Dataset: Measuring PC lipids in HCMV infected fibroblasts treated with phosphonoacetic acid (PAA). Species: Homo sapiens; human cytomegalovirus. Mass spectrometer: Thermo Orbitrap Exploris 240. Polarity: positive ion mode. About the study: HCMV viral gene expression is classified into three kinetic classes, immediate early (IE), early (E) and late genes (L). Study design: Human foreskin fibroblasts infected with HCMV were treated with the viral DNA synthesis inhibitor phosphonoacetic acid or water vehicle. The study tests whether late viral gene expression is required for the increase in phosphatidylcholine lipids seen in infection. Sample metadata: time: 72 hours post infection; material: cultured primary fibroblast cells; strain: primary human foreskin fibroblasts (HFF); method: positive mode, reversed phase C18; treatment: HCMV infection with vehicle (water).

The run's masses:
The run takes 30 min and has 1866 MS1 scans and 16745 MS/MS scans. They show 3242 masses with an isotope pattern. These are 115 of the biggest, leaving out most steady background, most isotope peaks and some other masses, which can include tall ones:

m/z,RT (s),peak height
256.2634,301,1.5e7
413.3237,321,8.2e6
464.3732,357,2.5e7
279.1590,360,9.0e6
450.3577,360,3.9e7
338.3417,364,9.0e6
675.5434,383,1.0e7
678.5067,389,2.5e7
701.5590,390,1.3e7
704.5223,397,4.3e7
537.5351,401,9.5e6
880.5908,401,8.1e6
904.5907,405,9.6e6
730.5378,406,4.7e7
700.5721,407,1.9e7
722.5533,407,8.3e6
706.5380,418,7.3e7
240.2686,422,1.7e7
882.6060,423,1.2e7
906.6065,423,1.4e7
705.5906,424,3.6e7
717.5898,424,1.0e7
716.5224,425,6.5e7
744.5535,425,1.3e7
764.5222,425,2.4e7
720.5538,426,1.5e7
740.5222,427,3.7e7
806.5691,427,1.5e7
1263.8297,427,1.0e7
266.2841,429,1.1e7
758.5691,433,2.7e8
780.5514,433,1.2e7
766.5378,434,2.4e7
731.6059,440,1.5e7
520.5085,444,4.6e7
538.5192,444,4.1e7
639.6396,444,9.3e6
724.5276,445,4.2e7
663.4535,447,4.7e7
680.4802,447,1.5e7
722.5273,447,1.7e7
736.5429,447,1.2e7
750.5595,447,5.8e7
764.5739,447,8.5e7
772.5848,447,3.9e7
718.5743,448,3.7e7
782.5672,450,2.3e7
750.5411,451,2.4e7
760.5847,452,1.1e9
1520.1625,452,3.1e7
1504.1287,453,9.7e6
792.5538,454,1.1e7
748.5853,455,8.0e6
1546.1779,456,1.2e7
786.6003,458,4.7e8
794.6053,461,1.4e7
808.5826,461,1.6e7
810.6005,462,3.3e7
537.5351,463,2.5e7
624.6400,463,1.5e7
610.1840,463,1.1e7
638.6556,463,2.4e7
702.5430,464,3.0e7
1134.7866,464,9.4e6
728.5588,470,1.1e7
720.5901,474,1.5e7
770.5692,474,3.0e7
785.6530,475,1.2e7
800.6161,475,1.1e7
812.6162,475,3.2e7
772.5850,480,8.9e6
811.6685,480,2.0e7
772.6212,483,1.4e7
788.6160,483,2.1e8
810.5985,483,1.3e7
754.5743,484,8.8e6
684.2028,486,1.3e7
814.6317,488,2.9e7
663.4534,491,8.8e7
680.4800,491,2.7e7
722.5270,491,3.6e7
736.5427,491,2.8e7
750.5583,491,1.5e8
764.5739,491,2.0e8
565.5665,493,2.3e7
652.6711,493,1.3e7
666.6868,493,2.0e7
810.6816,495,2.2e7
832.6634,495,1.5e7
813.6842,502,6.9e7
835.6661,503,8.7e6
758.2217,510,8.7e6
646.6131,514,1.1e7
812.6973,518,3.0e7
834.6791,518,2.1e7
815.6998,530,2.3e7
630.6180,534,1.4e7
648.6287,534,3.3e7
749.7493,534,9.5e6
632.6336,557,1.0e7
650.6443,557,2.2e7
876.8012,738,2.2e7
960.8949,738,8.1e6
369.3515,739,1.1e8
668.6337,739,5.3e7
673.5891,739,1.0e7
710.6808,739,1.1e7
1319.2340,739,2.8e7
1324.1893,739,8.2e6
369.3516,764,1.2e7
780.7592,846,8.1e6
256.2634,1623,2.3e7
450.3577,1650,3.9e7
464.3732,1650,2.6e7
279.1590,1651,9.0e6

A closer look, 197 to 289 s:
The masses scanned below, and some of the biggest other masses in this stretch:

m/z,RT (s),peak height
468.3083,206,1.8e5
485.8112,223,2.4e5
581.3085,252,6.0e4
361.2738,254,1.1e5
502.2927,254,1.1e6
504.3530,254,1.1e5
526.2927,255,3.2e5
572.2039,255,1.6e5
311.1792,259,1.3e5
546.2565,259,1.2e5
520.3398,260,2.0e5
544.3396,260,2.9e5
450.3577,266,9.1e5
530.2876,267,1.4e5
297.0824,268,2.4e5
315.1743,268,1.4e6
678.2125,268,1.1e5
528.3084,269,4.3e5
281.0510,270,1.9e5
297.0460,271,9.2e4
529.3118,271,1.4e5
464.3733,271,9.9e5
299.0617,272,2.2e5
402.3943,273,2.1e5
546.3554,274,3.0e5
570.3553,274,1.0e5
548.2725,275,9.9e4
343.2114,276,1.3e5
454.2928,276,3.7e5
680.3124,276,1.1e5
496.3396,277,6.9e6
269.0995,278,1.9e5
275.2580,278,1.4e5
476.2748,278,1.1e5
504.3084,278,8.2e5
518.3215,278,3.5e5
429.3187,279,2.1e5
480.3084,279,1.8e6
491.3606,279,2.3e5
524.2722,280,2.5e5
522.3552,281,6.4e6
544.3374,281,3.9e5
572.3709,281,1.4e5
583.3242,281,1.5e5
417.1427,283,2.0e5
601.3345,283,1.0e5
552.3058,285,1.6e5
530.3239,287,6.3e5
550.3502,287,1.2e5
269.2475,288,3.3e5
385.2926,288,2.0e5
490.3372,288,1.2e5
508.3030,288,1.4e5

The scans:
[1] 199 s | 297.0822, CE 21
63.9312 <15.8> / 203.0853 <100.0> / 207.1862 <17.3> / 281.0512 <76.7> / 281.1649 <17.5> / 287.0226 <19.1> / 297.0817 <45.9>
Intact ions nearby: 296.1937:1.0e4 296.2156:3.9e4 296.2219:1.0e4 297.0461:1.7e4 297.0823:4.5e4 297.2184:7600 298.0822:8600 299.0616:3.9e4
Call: Reads as siloxane background ion. This scan alone may not settle the call. Confidence 0.93.

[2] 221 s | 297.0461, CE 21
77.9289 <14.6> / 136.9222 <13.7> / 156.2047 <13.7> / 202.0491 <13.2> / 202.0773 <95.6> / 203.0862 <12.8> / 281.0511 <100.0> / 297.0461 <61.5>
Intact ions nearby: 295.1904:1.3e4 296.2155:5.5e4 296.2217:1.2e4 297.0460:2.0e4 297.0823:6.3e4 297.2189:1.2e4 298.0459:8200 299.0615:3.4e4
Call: Reads as siloxane background ion. Confidence 0.95. The spectrum may be mixed.

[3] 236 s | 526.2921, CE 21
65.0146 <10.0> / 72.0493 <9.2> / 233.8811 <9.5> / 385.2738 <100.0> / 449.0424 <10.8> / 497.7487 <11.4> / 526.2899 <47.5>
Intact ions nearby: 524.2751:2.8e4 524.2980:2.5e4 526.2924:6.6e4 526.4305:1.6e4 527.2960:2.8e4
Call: Fragments are those of a lysophosphatidylethanolamine. Mass fits LPE 22:6, C27H44NO7P, as [M+H]+.
Peaks:
385.2738 C25H37O3+ (C2H8NO4P lost)
526.2899 precursor

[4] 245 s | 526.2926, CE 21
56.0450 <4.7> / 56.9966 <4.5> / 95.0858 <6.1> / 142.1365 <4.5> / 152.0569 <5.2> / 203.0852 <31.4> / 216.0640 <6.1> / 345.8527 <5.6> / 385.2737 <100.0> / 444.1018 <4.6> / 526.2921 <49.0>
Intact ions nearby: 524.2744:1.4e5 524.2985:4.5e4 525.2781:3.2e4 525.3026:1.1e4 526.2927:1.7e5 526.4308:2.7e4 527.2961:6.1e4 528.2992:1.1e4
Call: lysophosphatidylethanolamine; LPE 22:6; C27H44NO7P; [M+H]+.
Peaks:
56.9966 C2HO2+
95.0858 C7H11+
203.0852 C16H11+
216.0640 C5H15NO6P+
385.2737 C25H37O3+ (C2H8NO4P lost)
526.2921 precursor

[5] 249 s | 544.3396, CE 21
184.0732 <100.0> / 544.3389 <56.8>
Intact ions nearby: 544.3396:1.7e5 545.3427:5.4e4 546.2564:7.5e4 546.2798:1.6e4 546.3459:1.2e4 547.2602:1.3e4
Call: C28H51NO7P+; most likely C28H50NO7P as [M+H]+. No structure assigned. Confidence 0.92.
Peaks:
184.0732 C5H15NO4P+
544.3389 precursor

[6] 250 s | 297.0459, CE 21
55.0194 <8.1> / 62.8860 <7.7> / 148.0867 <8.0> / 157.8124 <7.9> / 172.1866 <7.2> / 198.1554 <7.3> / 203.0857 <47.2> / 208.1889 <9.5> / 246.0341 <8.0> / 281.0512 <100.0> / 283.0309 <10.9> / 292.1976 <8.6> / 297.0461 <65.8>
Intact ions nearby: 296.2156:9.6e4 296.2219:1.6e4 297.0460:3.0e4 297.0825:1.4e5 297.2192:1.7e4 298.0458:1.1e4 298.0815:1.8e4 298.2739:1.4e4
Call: Reads as siloxane background ion. Confidence 0.95. The spectrum may be mixed.

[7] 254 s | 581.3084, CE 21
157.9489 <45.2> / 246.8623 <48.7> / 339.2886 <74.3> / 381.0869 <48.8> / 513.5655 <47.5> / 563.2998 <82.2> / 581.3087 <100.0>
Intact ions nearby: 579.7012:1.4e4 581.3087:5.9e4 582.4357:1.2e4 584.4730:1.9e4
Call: Tentative composition C32H46NaO8+.

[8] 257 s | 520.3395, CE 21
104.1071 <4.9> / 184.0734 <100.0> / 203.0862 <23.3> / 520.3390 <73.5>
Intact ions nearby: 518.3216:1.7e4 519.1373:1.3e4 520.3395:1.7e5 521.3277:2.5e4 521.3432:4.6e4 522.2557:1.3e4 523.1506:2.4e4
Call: lysophosphatidylcholine; LPC 18:2; C26H50NO7P; [M+H]+.
Peaks:
104.1071 C5H14NO+
184.0734 C5H15NO4P+
203.0862 C16H11+
520.3390 precursor

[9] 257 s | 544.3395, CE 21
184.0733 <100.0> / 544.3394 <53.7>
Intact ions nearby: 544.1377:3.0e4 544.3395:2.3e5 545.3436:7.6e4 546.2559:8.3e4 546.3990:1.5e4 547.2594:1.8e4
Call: Level 3: LPC 20:4 | C28H50NO7P | [M+H]+.
Peaks:
184.0733 C5H15NO4P+
544.3394 precursor

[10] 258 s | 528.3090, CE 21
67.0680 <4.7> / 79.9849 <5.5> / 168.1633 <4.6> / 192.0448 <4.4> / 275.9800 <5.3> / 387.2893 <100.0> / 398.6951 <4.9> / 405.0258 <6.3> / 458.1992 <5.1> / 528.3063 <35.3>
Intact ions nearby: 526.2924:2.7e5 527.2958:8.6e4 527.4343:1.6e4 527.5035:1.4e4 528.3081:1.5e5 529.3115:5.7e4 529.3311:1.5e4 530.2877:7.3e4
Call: Fragments are those of a lysophosphatidylethanolamine. Mass fits LPE 22:5, C27H46NO7P, as [M+H]+. The chain is known only by its carbons and double bonds.
Peaks:
387.2893 C25H39O3+ (C2H8NO4P lost)
528.3063 precursor

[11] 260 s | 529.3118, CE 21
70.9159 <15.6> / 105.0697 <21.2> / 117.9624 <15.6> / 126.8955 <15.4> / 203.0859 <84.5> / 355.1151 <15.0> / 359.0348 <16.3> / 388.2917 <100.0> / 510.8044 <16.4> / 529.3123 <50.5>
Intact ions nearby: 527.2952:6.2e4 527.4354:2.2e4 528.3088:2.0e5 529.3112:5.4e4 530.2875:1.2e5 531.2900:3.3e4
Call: Tentative composition C27H47NO7P+. The selected precursor is its M+1 isotope peak.

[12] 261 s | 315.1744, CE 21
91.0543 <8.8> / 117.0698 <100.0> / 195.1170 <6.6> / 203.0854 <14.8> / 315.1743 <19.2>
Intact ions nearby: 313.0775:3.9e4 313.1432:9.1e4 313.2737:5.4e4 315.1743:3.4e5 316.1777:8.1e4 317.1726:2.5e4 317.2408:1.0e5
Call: Tentative composition C23H23O+. Confidence 0.78.
Peaks:
91.0543 C7H7+
117.0698 C9H9+ (C14H14O lost)
195.1170 C15H15+ (C8H8O lost)
203.0854 C16H11+ (C7H12O lost)
315.1743 precursor

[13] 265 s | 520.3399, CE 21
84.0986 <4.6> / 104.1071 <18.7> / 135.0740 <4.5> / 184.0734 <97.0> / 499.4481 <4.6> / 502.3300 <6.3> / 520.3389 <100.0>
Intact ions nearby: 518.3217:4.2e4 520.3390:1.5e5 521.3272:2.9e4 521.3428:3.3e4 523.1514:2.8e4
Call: lysophosphatidylcholine; LPC 18:2; C26H50NO7P; [M+H]+.
Peaks:
104.1071 C5H14NO+
184.0734 C5H15NO4P+
502.3300 C26H49NO6P+ (H2O lost)
520.3389 precursor

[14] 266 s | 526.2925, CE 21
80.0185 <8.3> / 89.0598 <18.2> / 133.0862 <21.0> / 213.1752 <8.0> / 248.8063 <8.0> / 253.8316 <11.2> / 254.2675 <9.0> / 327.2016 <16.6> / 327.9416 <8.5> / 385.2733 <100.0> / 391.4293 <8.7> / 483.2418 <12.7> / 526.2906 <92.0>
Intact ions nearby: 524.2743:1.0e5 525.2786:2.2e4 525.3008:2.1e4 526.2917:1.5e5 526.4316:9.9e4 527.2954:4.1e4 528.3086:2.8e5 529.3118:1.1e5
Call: Level 3: LPE 22:6 | C27H44NO7P | [M+H]+.
Peaks:
385.2733 C25H37O3+ (C2H8NO4P lost)
526.2906 precursor

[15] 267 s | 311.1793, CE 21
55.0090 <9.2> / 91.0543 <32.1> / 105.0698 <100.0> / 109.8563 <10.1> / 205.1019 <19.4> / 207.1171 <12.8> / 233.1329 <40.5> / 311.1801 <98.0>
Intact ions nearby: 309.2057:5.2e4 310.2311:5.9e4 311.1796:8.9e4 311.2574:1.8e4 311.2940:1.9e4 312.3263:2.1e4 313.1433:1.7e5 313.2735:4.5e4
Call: The ion is best explained as C24H23+.
Peaks:
91.0543 C7H7+
105.0698 C8H9+
205.1019 C16H13+ (C8H10 lost)
207.1171 C16H15+ (C8H8 lost)
233.1329 C18H17+ (C6H6 lost)
311.1801 precursor

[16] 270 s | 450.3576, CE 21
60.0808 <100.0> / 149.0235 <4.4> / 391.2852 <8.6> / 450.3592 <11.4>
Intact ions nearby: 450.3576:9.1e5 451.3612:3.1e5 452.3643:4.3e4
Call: Ion formula C27H48NO4+; adduct and structure open. Confidence 0.97.
Peaks:
60.0808 C3H10N+
149.0235 C8H5O3+
391.2852 C24H39O4+ (C3H9N lost)
450.3592 precursor

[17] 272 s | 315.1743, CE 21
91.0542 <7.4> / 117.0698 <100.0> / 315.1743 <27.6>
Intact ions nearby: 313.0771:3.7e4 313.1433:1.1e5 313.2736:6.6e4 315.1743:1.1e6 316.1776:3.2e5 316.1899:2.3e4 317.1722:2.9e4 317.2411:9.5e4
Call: Tentative composition C23H23O+. This scan alone may not settle the call. Confidence 0.76.
Peaks:
91.0542 C7H7+
117.0698 C9H9+ (C14H14O lost)
315.1743 precursor

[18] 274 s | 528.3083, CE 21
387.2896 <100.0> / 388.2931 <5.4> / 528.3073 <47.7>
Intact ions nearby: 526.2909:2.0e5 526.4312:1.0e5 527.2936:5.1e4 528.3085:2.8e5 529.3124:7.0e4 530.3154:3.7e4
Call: LPE 22:5, C27H46NO7P, [M+H]+; lysophosphatidylethanolamine by its class-specific fragments.
Peaks:
387.2896 C25H39O3+ (C2H8NO4P lost)
528.3073 precursor

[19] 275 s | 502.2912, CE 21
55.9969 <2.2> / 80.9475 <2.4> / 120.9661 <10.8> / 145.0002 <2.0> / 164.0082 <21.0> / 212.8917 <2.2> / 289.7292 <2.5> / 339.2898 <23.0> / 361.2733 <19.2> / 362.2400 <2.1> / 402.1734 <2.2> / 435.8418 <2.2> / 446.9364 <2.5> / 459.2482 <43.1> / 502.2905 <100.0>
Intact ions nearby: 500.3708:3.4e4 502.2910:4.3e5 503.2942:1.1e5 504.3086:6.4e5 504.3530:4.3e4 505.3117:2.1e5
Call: C23H46NNaO7P+; most likely C23H46NO7P as [M+Na]+. No structure assigned. Confidence 0.97.
Peaks:
164.0082 C2H8NNaO4P+
339.2898 C21H39O3+ (C2H7NNaO4P lost)
459.2482 C21H41NaO7P+ (C2H5N lost)
502.2905 precursor

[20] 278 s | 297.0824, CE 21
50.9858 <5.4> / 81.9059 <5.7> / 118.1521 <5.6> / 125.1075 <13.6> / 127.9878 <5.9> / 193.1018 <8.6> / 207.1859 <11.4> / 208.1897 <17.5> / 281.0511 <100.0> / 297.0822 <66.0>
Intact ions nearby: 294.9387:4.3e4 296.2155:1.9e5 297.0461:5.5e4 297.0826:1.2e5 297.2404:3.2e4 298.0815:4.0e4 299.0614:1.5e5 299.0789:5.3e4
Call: Reads as siloxane background ion. This scan alone may not settle the call. Confidence 0.93.

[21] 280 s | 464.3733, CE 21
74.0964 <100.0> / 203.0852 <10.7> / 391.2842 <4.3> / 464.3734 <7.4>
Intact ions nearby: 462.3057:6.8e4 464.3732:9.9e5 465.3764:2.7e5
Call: Tentative composition C28H50NO4+. Confidence 0.76.
Peaks:
74.0964 C4H12N+
391.2842 C24H39O4+ (C4H11N lost)
464.3734 precursor

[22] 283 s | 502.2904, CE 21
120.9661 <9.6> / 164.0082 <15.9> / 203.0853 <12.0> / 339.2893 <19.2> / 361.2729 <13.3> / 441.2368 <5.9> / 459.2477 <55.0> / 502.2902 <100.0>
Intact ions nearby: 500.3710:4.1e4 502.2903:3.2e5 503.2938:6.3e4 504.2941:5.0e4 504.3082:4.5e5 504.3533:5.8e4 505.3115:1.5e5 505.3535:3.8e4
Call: C23H46NO7P, [M+Na]+: LPE 18:1 or an isomer (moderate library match).
Peaks:
164.0082 C2H8NNaO4P+
339.2893 C21H39O3+ (C2H7NNaO4P lost)
441.2368 C21H39NaO6P+ (C2H7NO lost)
459.2477 C21H41NaO7P+ (C2H5N lost)
502.2902 precursor

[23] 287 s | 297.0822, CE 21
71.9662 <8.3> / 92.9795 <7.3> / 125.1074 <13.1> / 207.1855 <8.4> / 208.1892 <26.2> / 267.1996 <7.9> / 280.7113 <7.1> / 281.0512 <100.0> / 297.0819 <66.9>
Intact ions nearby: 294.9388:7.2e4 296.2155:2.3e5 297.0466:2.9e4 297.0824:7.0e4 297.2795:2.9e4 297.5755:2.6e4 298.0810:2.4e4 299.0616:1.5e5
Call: Reads as siloxane background ion. This scan alone may not settle the call. Confidence 0.93. The spectrum may be mixed.

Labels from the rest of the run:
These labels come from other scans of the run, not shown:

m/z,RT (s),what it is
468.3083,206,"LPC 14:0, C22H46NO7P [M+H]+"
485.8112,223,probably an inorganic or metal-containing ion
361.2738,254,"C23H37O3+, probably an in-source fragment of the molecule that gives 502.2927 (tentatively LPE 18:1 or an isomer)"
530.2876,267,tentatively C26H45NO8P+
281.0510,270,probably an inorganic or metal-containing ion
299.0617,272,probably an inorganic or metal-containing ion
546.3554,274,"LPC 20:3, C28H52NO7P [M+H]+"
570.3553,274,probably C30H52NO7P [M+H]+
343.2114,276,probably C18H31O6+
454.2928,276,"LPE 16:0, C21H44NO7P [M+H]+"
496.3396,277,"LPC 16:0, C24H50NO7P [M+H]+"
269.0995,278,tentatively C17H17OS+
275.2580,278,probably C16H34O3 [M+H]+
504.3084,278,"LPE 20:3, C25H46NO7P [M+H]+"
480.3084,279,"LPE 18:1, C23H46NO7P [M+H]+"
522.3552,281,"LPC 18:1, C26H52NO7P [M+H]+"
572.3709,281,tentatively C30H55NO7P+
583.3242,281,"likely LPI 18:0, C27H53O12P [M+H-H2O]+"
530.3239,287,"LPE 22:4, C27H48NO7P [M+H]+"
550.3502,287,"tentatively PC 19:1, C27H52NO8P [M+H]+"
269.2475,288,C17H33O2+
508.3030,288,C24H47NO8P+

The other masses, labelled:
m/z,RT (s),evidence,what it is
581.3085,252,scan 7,tentatively C32H46NaO8+
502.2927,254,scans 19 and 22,"tentatively LPE 18:1 or an isomer, C23H46NO7P [M+Na]+"
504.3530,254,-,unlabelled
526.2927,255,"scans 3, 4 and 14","LPE 22:6, C27H44NO7P [M+H]+"
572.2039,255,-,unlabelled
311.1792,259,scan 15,C24H23+
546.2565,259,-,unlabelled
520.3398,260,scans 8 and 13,"LPC 18:2, C26H50NO7P [M+H]+"
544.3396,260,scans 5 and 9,"LPC 20:4, C28H50NO7P [M+H]+"
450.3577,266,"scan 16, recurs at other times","C27H48NO4+ (perhaps background, or a peak's tail)"
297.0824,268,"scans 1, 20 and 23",probably a siloxane background ion
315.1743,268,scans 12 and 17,tentatively C23H23O+
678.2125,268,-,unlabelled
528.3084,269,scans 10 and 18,"LPE 22:5, C27H46NO7P [M+H]+"
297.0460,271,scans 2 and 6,probably a siloxane background ion
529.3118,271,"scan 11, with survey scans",probably an isotope peak of 528.3084
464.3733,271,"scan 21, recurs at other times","tentatively C28H50NO4+ (perhaps background, or a peak's tail)"
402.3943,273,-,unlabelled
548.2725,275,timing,probably [M+2Na-H]+ of the molecule that gives 504.3084 (LPE 20:3)
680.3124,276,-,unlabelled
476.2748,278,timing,probably [M+Na]+ of the molecule that gives 454.2928 (LPE 16:0)
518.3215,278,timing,probably [M+Na]+ of the molecule that gives 496.3396 (LPC 16:0)
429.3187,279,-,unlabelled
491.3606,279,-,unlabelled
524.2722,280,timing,probably [M+2Na-H]+ of the molecule that gives 480.3084 (LPE 18:1)
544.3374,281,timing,probably [M+Na]+ of the molecule that gives 522.3552 (LPC 18:1)
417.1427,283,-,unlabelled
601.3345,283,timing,probably [M+H]+ of the molecule that gives 583.3242 (likely LPI 18:0)
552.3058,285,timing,probably [M+Na]+ of the molecule that gives 530.3239 (LPE 22:4)
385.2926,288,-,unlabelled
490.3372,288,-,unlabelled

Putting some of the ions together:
- At 254 s, 2 masses probably come from one molecule, tentatively LPE 18:1 or an isomer (C23H46NO7P): 502.2927 [M+Na]+ and 361.2738 fragment.
- At 276 s, 2 masses probably come from one molecule, LPE 16:0 (C21H44NO7P): 454.2928 [M+H]+ and 476.2748 [M+Na]+.
- At 277 s, 2 masses probably come from one molecule, LPC 16:0 (C24H50NO7P): 496.3396 [M+H]+ and 518.3215 [M+Na]+.
- At 278 s, 2 masses probably come from one molecule, LPE 20:3 (C25H46NO7P): 504.3084 [M+H]+ and 548.2725 [M+2Na-H]+.
- At 279 s, 2 masses probably come from one molecule, LPE 18:1 (C23H46NO7P): 480.3084 [M+H]+ and 524.2722 [M+2Na-H]+.
- At 281 s, 2 masses probably come from one molecule, LPC 18:1 (C26H52NO7P): 522.3552 [M+H]+ and 544.3374 [M+Na]+.
- At 281 s, 2 masses probably come from one molecule, likely LPI 18:0 (C27H53O12P): 583.3242 [M+H-H2O]+ and 601.3345 [M+H]+.
- At 287 s, 2 masses probably come from one molecule, LPE 22:4 (C27H48NO7P): 530.3239 [M+H]+ and 552.3058 [M+Na]+.